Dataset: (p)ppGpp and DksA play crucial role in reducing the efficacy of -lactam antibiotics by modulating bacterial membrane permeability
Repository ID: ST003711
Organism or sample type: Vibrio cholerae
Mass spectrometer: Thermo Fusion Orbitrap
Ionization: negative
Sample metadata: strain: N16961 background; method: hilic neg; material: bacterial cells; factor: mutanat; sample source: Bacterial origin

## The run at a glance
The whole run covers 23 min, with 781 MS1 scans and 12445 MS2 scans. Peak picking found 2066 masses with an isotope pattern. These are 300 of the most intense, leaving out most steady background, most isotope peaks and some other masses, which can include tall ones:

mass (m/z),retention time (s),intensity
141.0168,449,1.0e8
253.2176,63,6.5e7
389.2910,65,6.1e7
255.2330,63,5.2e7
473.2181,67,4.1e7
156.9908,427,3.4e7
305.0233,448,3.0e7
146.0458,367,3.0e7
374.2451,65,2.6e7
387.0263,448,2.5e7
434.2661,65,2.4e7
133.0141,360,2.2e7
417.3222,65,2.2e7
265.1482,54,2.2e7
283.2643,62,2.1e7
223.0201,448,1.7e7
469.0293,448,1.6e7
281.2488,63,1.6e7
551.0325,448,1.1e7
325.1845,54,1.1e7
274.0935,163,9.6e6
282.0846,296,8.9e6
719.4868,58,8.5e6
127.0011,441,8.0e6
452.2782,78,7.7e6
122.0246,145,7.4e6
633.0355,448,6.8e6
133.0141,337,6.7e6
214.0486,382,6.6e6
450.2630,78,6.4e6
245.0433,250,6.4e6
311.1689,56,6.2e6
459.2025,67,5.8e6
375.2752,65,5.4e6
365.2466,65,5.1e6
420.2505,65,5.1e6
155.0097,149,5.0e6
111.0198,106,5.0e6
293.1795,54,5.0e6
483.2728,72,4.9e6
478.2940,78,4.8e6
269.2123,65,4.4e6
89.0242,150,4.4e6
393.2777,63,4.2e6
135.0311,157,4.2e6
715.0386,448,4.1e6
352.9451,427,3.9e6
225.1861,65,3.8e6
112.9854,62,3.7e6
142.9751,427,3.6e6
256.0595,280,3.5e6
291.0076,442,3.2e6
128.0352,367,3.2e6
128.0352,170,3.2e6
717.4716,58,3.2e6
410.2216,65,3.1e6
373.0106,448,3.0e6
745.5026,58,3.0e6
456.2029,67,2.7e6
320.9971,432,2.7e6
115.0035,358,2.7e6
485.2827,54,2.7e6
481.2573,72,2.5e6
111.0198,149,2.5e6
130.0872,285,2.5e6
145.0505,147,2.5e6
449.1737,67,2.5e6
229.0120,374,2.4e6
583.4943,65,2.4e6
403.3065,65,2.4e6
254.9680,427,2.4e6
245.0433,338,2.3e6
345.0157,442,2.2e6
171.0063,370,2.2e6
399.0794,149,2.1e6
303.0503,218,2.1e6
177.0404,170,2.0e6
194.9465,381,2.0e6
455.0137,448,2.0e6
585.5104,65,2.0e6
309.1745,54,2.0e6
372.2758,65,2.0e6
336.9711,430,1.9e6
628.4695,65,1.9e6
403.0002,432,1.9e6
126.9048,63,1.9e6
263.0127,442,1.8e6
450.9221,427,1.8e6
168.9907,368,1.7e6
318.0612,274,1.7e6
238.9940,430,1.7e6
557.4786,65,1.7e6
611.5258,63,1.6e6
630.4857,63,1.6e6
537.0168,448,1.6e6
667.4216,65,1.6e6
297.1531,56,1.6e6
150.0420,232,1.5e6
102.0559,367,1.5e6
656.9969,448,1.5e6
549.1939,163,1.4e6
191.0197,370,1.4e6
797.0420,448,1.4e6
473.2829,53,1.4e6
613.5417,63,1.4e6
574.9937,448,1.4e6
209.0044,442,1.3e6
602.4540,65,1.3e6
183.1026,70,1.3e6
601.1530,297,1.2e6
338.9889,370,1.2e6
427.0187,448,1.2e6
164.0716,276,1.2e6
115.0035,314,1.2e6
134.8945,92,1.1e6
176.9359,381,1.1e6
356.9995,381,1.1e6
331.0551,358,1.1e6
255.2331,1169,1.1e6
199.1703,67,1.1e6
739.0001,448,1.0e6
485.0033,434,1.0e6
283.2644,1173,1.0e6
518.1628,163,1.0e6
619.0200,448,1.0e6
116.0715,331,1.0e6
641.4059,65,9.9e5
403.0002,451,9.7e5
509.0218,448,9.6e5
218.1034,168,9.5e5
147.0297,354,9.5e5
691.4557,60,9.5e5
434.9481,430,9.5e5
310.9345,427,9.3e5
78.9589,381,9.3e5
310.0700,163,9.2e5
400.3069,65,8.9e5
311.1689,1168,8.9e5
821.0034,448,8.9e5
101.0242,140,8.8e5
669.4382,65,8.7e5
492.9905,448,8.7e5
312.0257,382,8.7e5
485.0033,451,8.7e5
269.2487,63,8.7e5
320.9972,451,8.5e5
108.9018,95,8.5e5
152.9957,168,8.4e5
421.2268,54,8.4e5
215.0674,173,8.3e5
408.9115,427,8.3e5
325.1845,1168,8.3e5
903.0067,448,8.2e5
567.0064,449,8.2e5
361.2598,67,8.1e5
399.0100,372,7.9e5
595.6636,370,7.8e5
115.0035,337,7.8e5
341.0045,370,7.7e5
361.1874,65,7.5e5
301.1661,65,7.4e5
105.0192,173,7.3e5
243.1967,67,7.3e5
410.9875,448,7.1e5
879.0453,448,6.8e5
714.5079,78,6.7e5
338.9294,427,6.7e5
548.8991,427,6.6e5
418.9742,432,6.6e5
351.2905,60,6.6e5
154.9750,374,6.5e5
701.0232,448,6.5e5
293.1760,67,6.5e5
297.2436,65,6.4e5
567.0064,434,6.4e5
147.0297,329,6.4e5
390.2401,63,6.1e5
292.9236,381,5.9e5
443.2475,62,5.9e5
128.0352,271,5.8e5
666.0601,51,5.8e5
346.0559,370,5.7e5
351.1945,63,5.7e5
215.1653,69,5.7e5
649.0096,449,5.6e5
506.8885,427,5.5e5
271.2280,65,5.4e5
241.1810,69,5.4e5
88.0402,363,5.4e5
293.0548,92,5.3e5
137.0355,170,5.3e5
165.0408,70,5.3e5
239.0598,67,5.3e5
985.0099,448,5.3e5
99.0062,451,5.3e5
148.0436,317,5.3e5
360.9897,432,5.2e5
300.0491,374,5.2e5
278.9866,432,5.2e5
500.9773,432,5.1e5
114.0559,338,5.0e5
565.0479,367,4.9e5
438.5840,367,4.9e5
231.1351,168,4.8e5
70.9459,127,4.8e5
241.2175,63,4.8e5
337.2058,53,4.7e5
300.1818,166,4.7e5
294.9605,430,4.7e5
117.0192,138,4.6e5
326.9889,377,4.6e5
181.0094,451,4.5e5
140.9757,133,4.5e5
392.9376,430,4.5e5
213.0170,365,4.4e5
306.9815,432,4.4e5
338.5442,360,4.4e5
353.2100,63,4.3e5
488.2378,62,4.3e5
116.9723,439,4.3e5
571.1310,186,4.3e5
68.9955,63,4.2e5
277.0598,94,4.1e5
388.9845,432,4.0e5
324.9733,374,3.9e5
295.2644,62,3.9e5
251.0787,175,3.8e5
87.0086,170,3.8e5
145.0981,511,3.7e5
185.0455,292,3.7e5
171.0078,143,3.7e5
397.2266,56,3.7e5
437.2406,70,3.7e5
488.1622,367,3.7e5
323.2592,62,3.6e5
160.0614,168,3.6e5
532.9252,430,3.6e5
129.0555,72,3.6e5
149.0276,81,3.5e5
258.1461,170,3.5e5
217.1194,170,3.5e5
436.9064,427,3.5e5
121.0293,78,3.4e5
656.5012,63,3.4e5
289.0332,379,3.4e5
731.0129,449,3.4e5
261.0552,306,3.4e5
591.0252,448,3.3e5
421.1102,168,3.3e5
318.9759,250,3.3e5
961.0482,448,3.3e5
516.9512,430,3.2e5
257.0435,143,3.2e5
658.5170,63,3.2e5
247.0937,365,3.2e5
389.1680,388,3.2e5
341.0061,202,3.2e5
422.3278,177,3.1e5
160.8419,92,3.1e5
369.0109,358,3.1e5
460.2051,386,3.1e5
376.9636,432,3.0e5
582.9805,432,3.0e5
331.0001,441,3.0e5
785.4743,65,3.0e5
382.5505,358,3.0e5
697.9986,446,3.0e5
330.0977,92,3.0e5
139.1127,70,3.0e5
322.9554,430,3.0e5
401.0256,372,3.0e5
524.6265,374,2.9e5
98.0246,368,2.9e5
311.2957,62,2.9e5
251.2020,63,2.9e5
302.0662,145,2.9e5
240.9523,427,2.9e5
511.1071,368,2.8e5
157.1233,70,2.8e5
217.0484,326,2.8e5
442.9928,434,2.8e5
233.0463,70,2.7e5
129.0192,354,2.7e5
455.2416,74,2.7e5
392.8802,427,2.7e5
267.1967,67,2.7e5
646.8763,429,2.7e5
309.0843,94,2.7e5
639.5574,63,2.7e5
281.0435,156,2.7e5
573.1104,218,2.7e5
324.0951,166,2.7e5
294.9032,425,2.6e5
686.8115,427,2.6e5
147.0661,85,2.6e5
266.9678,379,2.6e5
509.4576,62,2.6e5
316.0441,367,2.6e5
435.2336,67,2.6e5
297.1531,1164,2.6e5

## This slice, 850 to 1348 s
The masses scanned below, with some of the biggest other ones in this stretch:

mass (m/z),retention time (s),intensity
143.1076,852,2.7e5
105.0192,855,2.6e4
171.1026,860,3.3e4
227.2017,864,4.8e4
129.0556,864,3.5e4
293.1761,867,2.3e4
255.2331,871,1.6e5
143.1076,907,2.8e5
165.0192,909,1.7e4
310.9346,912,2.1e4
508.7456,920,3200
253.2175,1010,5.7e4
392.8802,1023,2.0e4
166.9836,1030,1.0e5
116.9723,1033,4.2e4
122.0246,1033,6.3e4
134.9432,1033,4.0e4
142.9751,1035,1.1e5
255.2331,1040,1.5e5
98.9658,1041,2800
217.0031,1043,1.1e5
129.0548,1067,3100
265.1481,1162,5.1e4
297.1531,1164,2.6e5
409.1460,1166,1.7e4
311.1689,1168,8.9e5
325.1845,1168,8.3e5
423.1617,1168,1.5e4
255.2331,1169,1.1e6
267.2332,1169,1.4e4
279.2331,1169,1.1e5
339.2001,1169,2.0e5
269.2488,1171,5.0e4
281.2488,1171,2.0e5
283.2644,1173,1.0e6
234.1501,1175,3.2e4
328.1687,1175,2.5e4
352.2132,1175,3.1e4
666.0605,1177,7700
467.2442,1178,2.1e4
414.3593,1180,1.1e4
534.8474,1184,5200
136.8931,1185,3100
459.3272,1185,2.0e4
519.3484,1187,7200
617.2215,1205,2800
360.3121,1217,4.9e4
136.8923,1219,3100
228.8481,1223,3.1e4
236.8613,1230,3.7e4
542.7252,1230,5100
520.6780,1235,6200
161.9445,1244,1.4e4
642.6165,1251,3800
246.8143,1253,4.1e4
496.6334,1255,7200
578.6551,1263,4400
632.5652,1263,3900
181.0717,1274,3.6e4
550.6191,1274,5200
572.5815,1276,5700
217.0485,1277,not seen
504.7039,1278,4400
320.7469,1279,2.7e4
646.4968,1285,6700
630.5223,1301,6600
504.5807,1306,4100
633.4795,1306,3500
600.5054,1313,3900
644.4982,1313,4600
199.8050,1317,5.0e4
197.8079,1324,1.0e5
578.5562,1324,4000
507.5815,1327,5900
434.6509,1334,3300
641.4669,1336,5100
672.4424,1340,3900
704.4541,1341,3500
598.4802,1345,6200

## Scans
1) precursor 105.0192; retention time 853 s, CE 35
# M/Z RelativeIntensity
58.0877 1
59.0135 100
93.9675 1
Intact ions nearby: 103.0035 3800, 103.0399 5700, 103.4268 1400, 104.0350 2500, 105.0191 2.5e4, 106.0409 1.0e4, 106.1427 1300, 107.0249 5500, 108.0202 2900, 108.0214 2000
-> Composition C3H5O4-; not identified further.
Assigned peaks: 59.0135 C2H3O2- (loss of CH2O2)

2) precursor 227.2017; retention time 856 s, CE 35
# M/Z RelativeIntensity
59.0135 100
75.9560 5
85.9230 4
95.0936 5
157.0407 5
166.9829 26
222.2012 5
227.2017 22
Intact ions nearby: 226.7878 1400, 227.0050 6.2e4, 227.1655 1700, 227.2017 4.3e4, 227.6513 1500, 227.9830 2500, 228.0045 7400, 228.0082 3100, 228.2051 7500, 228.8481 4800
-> Likely formula C14H28O2 ([M-H]-, ion C14H27O2-).
Candidates for C14H28O2 [M-H]-, with the chance of each: Dodecyl acetate, CCCCCCCCCCCCOC(C)=O (0.25); none of these (0.75)
Assigned peaks: 59.0135 C2H3O2-; 227.2017 C14H27O2- (precursor)

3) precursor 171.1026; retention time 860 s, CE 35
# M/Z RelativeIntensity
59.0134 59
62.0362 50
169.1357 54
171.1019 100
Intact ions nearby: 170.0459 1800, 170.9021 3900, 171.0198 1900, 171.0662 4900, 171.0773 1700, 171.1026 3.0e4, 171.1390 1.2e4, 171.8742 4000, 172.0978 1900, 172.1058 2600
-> Composition C9H15O3-; not identified further.
Assigned peaks: 59.0134 C2H3O2-; 171.1019 C9H15O3- (precursor)

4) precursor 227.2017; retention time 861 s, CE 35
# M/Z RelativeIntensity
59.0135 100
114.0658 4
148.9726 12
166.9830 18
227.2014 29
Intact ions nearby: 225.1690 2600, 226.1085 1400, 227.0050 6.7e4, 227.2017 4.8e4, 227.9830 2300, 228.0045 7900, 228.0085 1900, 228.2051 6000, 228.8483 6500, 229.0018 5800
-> Likely formula C14H28O2 ([M-H]-, ion C14H27O2-).
Candidates for C14H28O2 [M-H]-, with the chance of each: Dodecyl acetate, CCCCCCCCCCCCOC(C)=O (0.11); Myristic acid, CCCCCCCCCCCCCC(=O)O (0.10); none of these (0.79)
Assigned peaks: 59.0135 C2H3O2-; 227.2014 C14H27O2- (precursor)

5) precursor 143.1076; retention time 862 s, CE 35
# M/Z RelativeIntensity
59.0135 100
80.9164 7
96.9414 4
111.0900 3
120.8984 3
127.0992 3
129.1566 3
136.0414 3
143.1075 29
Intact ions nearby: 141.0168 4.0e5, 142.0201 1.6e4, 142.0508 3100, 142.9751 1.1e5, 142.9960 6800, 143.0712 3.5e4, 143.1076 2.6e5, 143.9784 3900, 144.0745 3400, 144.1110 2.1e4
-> Likely formula C8H16O2 ([M-H]-, ion C8H15O2-).
Candidates for C8H16O2 [M-H]-, with the chance of each: Hexyl acetate, CCCCCCOC(C)=O (0.25); none of these (0.75)
Assigned peaks: 59.0135 C2H3O2- (loss of C6H12); 143.1075 C8H15O2- (precursor)

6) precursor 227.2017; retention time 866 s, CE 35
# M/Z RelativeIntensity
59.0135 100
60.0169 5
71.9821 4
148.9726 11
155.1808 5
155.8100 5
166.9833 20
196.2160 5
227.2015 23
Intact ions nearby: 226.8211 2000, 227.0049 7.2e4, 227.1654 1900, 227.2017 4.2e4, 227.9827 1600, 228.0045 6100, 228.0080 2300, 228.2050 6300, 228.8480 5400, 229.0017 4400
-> Likely formula C14H28O2 ([M-H]-, ion C14H27O2-). Class: Fatty Acyls.
Candidates for C14H28O2 [M-H]-, with the chance of each: Dodecyl acetate, CCCCCCCCCCCCOC(C)=O (0.11); Myristic acid, CCCCCCCCCCCCCC(=O)O (0.10); none of these (0.79)
Assigned peaks: 59.0135 C2H3O2-; 155.1808 C11H23- (loss of C3H4O2); 227.2015 C14H27O2- (precursor)

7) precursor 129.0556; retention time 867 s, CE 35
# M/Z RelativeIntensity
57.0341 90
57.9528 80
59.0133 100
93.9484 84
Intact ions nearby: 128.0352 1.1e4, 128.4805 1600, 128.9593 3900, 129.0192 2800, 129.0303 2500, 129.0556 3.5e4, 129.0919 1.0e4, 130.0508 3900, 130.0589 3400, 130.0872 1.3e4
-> Composition C6H9O3-; not identified further.
Assigned peaks: 57.0341 C3H5O- (loss of C3H4O2); 59.0133 C2H3O2- (loss of C4H6O)

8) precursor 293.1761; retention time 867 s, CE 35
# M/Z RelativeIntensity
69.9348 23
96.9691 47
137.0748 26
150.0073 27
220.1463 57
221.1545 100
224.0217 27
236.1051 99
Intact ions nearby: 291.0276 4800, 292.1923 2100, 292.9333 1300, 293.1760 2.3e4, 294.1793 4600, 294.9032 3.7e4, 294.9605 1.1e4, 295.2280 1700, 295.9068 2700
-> Composition C17H25O4-; not identified further.
Assigned peaks: 220.1463 C14H20O2-•; 221.1545 C14H21O2- (loss of C3H4O2); 236.1051 C13H16O4-•

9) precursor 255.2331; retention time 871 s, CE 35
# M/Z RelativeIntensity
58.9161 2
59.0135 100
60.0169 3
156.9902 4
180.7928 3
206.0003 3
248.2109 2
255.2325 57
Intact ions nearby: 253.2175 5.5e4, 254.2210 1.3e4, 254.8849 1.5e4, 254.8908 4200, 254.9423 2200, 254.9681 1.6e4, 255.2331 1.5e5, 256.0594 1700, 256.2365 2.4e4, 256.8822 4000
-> Likely formula C16H32O2 ([M-H]-, ion C16H31O2-). Class: Fatty Acyls.
Assigned peaks: 59.0135 C2H3O2-; 255.2325 C16H31O2- (precursor)

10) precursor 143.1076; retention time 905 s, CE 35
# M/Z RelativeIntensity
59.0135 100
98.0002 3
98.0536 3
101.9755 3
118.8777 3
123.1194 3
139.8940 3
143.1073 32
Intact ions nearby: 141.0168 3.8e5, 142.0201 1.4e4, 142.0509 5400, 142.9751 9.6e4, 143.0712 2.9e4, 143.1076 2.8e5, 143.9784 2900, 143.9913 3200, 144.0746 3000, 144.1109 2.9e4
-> Likely formula C8H16O2 ([M-H]-, ion C8H15O2-).
Candidates for C8H16O2 [M-H]-, with the chance of each: Hexyl acetate, CCCCCCOC(C)=O (0.25); none of these (0.75)
Assigned peaks: 59.0135 C2H3O2- (loss of C6H12); 143.1073 C8H15O2- (precursor)

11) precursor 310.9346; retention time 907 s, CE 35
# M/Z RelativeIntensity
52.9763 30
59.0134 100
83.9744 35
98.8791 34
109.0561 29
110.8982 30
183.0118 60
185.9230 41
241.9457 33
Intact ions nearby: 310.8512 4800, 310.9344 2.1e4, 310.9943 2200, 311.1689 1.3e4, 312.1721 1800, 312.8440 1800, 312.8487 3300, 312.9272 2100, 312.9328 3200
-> Likely inorganic or metal-containing ion.

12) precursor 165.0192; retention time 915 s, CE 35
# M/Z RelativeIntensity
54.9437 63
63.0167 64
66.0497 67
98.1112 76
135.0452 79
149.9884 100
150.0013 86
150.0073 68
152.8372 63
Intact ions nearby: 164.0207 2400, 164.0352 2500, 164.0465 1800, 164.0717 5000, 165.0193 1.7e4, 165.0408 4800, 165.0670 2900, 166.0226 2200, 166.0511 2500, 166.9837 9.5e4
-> Best ion formula, uncertain: C8H5O4-. Much of the strong signal is not assigned to this ion.

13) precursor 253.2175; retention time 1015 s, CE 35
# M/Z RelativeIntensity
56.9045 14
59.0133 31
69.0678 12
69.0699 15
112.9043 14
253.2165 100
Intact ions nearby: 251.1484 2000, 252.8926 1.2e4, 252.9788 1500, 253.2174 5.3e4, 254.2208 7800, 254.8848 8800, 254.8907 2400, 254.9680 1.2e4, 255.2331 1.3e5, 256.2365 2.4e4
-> Composition C16H29O2-; not identified further.
Candidates for C16H30O2 [M-H]-, with the chance of each: 11Z-Tetradecenyl acetate, CCC=CCCCCCCCCCCOC(C)=O (0.25); 12-methyltridec-11-enyl acetate, CC(=O)OCCCCCCCCCCC=C(C)C (0.04); none of these (0.71)
Assigned peaks: 59.0133 C2H3O2-; 69.0699 C5H9-; 253.2165 C16H29O2- (precursor)

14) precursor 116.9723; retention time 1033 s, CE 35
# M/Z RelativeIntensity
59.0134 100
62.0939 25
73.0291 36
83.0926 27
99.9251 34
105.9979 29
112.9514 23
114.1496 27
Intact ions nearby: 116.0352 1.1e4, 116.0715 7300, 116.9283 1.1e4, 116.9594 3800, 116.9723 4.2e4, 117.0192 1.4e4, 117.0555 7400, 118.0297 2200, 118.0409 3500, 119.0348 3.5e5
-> Unassigned.

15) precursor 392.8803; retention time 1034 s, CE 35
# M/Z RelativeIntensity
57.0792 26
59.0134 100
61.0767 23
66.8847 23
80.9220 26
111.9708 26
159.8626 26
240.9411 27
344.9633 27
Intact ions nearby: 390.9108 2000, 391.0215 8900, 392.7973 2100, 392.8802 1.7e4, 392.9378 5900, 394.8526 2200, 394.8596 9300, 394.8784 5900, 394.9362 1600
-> Likely inorganic or metal-containing ion.

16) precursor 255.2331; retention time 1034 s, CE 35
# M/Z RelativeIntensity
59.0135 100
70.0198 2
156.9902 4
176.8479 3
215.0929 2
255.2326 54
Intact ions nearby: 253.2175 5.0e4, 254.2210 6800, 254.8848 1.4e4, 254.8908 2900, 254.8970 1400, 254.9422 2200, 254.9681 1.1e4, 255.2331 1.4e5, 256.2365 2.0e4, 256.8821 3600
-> Likely formula C16H32O2 ([M-H]-, ion C16H31O2-).
Candidates for C16H32O2 [M-H]-, with the chance of each: Tetradecyl acetate, CCCCCCCCCCCCCCOC(C)=O (0.25); tetradecan-2-yl acetate, CCCCCCCCCCCCC(C)OC(C)=O (0.04); none of these (0.71)
Assigned peaks: 59.0135 C2H3O2-; 255.2326 C16H31O2- (precursor)

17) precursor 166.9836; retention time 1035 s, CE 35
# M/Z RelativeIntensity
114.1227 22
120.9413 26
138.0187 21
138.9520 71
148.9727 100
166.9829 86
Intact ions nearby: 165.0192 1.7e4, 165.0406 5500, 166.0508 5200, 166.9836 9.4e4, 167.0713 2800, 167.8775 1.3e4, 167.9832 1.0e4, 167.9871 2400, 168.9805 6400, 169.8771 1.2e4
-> Likely inorganic or metal-containing ion.

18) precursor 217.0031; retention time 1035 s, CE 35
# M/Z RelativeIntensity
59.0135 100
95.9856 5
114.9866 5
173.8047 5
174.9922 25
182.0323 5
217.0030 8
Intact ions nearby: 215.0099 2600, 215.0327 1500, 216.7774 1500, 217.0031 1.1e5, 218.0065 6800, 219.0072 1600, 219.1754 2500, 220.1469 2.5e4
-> Precursor loses C2H2O to 174.9922. Ranked ion formulas (unconfirmed): C4H11O6P2-, score 0.24.

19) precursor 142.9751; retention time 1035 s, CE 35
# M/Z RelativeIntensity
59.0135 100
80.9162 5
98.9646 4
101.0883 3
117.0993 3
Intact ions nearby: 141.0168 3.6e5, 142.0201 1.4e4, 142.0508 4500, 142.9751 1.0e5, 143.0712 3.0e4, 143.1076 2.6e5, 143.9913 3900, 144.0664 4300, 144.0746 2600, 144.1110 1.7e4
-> Best ion formula, uncertain: C2H4ClO5-. This ion alone may not settle the call. The spectrum may be mixed.

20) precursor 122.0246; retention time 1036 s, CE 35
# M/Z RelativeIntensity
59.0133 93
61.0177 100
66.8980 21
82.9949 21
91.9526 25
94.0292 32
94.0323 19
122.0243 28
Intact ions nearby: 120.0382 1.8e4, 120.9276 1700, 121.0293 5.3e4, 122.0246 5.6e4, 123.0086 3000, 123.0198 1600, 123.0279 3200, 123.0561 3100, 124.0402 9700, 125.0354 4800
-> Best ion formula, uncertain: C6H4NO2-.

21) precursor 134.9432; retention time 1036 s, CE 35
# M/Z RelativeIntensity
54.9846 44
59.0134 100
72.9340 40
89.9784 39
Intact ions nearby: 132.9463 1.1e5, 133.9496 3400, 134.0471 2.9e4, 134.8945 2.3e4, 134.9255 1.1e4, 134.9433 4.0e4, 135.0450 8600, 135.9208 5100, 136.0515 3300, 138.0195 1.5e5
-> Likely inorganic or metal-containing ion. The spectrum may be mixed.

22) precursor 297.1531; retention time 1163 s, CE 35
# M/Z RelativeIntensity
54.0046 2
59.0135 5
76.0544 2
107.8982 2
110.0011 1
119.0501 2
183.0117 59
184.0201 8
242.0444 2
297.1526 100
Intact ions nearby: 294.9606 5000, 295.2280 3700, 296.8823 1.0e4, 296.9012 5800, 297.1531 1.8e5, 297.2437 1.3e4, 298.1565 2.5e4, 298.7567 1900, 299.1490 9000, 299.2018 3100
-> Likely formula C16H26O3S ([M-H]-, ion C16H25O3S-).
Candidates for C16H26O3S [M-H]-, with the chance of each: 4-decan-3-ylbenzenesulfonic acid, CCCCCCCC(CC)c1ccc(S(=O)(=O)O)cc1 (0.09); 4-decan-2-ylbenzenesulfonic acid, CCCCCCCCC(C)c1ccc(S(=O)(=O)O)cc1 (0.07); 4-decylbenzenesulfonic acid, CCCCCCCCCCc1ccc(S(=O)(=O)O)cc1 (0.05); 4-decan-5-ylbenzenesulfonic acid, CCCCCC(CCCC)c1ccc(S(=O)(=O)O)cc1 (0.04); C10-LAS, CCCCCCC(CCC)c1ccc(S(=O)(=O)O)cc1 (0.04); none of these (0.71)
Assigned peaks: 59.0135 C2H3O2-; 183.0117 C8H7O3S-; 184.0201 C8H8O3S-•; 297.1526 C16H25O3S- (precursor)

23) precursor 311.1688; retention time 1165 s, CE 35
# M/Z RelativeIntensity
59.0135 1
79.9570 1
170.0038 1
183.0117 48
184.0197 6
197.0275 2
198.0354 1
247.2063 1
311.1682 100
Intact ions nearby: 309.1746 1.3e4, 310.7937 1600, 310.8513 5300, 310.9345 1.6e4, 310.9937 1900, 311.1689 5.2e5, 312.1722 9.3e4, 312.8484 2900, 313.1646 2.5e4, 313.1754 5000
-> Likely formula C17H28O3S ([M-H]-, ion C17H27O3S-). Class: Benzene and substituted derivatives.
Candidates for C17H28O3S [M-H]-, with the chance of each: 4-undecan-3-ylbenzenesulfonic acid, CCCCCCCCC(CC)c1ccc(S(=O)(=O)O)cc1 (0.13); 4-undecan-6-ylbenzenesulfonic acid, CCCCCC(CCCCC)c1ccc(S(=O)(=O)O)cc1 (0.11); C11-LAS, CCCCCCC(CCCC)c1ccc(S(=O)(=O)O)cc1 (0.07); 4-undecan-2-ylbenzenesulfonic acid, CCCCCCCCCC(C)c1ccc(S(=O)(=O)O)cc1 (0.07); none of these (0.62)
Assigned peaks: 183.0117 C8H7O3S-; 184.0197 C8H8O3S-•; 311.1682 C17H27O3S- (precursor)

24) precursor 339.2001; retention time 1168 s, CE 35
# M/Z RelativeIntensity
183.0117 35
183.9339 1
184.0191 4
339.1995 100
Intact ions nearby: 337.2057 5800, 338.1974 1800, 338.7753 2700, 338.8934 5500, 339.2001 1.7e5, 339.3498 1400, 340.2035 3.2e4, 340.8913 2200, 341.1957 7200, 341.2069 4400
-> Best ion formula, uncertain: C19H31O3S-.
Assigned peaks: 183.0117 C8H7O3S-; 184.0191 C8H8O3S-•; 339.1995 C19H31O3S- (precursor)

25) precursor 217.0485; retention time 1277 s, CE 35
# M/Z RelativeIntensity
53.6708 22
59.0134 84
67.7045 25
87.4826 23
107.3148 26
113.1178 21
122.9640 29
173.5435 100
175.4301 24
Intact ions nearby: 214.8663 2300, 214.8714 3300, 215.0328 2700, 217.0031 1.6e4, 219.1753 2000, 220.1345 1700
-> Composition C6H14ClO6-; not identified further. This ion alone may not settle the call. Much of the strong signal is not assigned to this ion.

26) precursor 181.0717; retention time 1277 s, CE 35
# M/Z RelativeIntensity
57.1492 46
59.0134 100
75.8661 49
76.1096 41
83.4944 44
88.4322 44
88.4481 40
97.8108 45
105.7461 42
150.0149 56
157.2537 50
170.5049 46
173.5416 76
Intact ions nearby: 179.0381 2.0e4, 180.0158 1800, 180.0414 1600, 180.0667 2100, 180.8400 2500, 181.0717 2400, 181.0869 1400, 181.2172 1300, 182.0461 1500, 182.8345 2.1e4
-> Likely formula C6H14O6 ([M-H]-, ion C6H13O6-). Much of the strong signal is not assigned to this ion. The spectrum may be mixed.

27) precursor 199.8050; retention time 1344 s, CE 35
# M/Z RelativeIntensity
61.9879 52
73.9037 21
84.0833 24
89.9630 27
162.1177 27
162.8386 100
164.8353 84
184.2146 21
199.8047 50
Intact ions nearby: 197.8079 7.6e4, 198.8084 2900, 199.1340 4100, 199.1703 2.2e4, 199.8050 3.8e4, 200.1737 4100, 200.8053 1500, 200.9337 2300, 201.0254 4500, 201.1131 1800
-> Likely inorganic or metal-containing ion.

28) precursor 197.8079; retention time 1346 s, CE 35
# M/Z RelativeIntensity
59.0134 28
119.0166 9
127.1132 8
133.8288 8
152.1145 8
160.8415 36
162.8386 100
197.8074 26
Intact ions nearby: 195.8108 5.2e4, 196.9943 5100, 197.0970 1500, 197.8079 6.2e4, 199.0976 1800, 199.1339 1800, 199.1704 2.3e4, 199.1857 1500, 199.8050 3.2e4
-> Likely inorganic or metal-containing ion.

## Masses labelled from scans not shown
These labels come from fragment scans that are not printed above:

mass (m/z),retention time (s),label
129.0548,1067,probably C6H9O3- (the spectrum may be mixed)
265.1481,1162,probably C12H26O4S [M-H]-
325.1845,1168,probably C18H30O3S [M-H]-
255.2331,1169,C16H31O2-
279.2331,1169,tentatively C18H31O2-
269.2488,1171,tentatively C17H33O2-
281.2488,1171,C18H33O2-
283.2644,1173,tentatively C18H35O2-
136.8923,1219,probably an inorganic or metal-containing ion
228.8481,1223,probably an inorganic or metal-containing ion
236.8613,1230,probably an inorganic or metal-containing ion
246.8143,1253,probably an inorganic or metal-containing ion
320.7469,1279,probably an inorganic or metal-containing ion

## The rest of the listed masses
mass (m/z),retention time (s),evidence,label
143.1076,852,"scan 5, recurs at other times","probably C8H16O2 [M-H]- (perhaps background, or a peak's tail)"
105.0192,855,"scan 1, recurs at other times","C3H5O4- (perhaps background, or a peak's tail)"
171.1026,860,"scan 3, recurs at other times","C9H15O3- (perhaps background, or a peak's tail)"
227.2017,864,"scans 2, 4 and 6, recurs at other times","probably C14H28O2 [M-H]- (perhaps background, or a peak's tail)"
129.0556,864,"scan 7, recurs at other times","C6H9O3- (perhaps background, or a peak's tail)"
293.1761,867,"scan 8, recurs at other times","C17H25O4- (perhaps background, or a peak's tail)"
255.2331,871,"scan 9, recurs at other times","probably C16H32O2 [M-H]- (perhaps background, or a peak's tail)"
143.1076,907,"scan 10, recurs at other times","probably C8H16O2 [M-H]- (perhaps background, or a peak's tail)"
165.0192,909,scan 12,tentatively C8H5O4- (the spectrum may be mixed)
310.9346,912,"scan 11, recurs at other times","probably an inorganic or metal-containing ion (perhaps background, or a peak's tail)"
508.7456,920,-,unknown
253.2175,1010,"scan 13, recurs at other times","C16H29O2- (perhaps background, or a peak's tail)"
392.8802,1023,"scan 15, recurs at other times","probably an inorganic or metal-containing ion (perhaps background, or a peak's tail)"
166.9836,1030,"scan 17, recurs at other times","probably an inorganic or metal-containing ion (perhaps background, or a peak's tail)"
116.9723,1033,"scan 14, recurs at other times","unknown (perhaps background, or a peak's tail)"
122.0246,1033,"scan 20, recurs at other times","tentatively C6H4NO2- (perhaps background, or a peak's tail)"
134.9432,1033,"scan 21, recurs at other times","probably an inorganic or metal-containing ion (perhaps background, or a peak's tail)"
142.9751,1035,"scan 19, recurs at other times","tentatively C2H4ClO5- (the spectrum may be mixed) (perhaps background, or a peak's tail)"
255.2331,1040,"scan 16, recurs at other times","probably C16H32O2 [M-H]- (perhaps background, or a peak's tail)"
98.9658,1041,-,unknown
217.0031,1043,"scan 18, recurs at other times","unknown (perhaps background, or a peak's tail)"
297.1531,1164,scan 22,probably C16H26O3S [M-H]-
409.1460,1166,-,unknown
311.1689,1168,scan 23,probably C17H28O3S [M-H]-
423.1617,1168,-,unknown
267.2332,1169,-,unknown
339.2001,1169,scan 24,tentatively C19H31O3S-
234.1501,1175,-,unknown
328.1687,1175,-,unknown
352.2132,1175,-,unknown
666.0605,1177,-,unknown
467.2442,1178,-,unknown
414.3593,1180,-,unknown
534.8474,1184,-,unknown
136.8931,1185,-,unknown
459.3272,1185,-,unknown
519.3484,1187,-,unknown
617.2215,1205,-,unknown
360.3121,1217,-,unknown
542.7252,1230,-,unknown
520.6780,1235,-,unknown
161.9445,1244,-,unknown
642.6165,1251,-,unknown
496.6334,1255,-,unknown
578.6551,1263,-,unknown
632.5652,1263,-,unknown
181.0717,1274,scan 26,probably C6H14O6 [M-H]- (the spectrum may be mixed)
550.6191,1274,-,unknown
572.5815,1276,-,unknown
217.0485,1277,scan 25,"probably C6H14ClO6- (the spectrum may be mixed) (not in the survey scan, so doubtful)"
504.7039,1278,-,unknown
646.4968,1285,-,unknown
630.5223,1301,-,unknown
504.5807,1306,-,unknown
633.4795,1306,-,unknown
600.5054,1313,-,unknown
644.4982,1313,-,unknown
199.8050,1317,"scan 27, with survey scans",probably an isotope peak of 197.8079
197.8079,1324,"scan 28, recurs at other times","probably an inorganic or metal-containing ion (perhaps background, or a peak's tail)"
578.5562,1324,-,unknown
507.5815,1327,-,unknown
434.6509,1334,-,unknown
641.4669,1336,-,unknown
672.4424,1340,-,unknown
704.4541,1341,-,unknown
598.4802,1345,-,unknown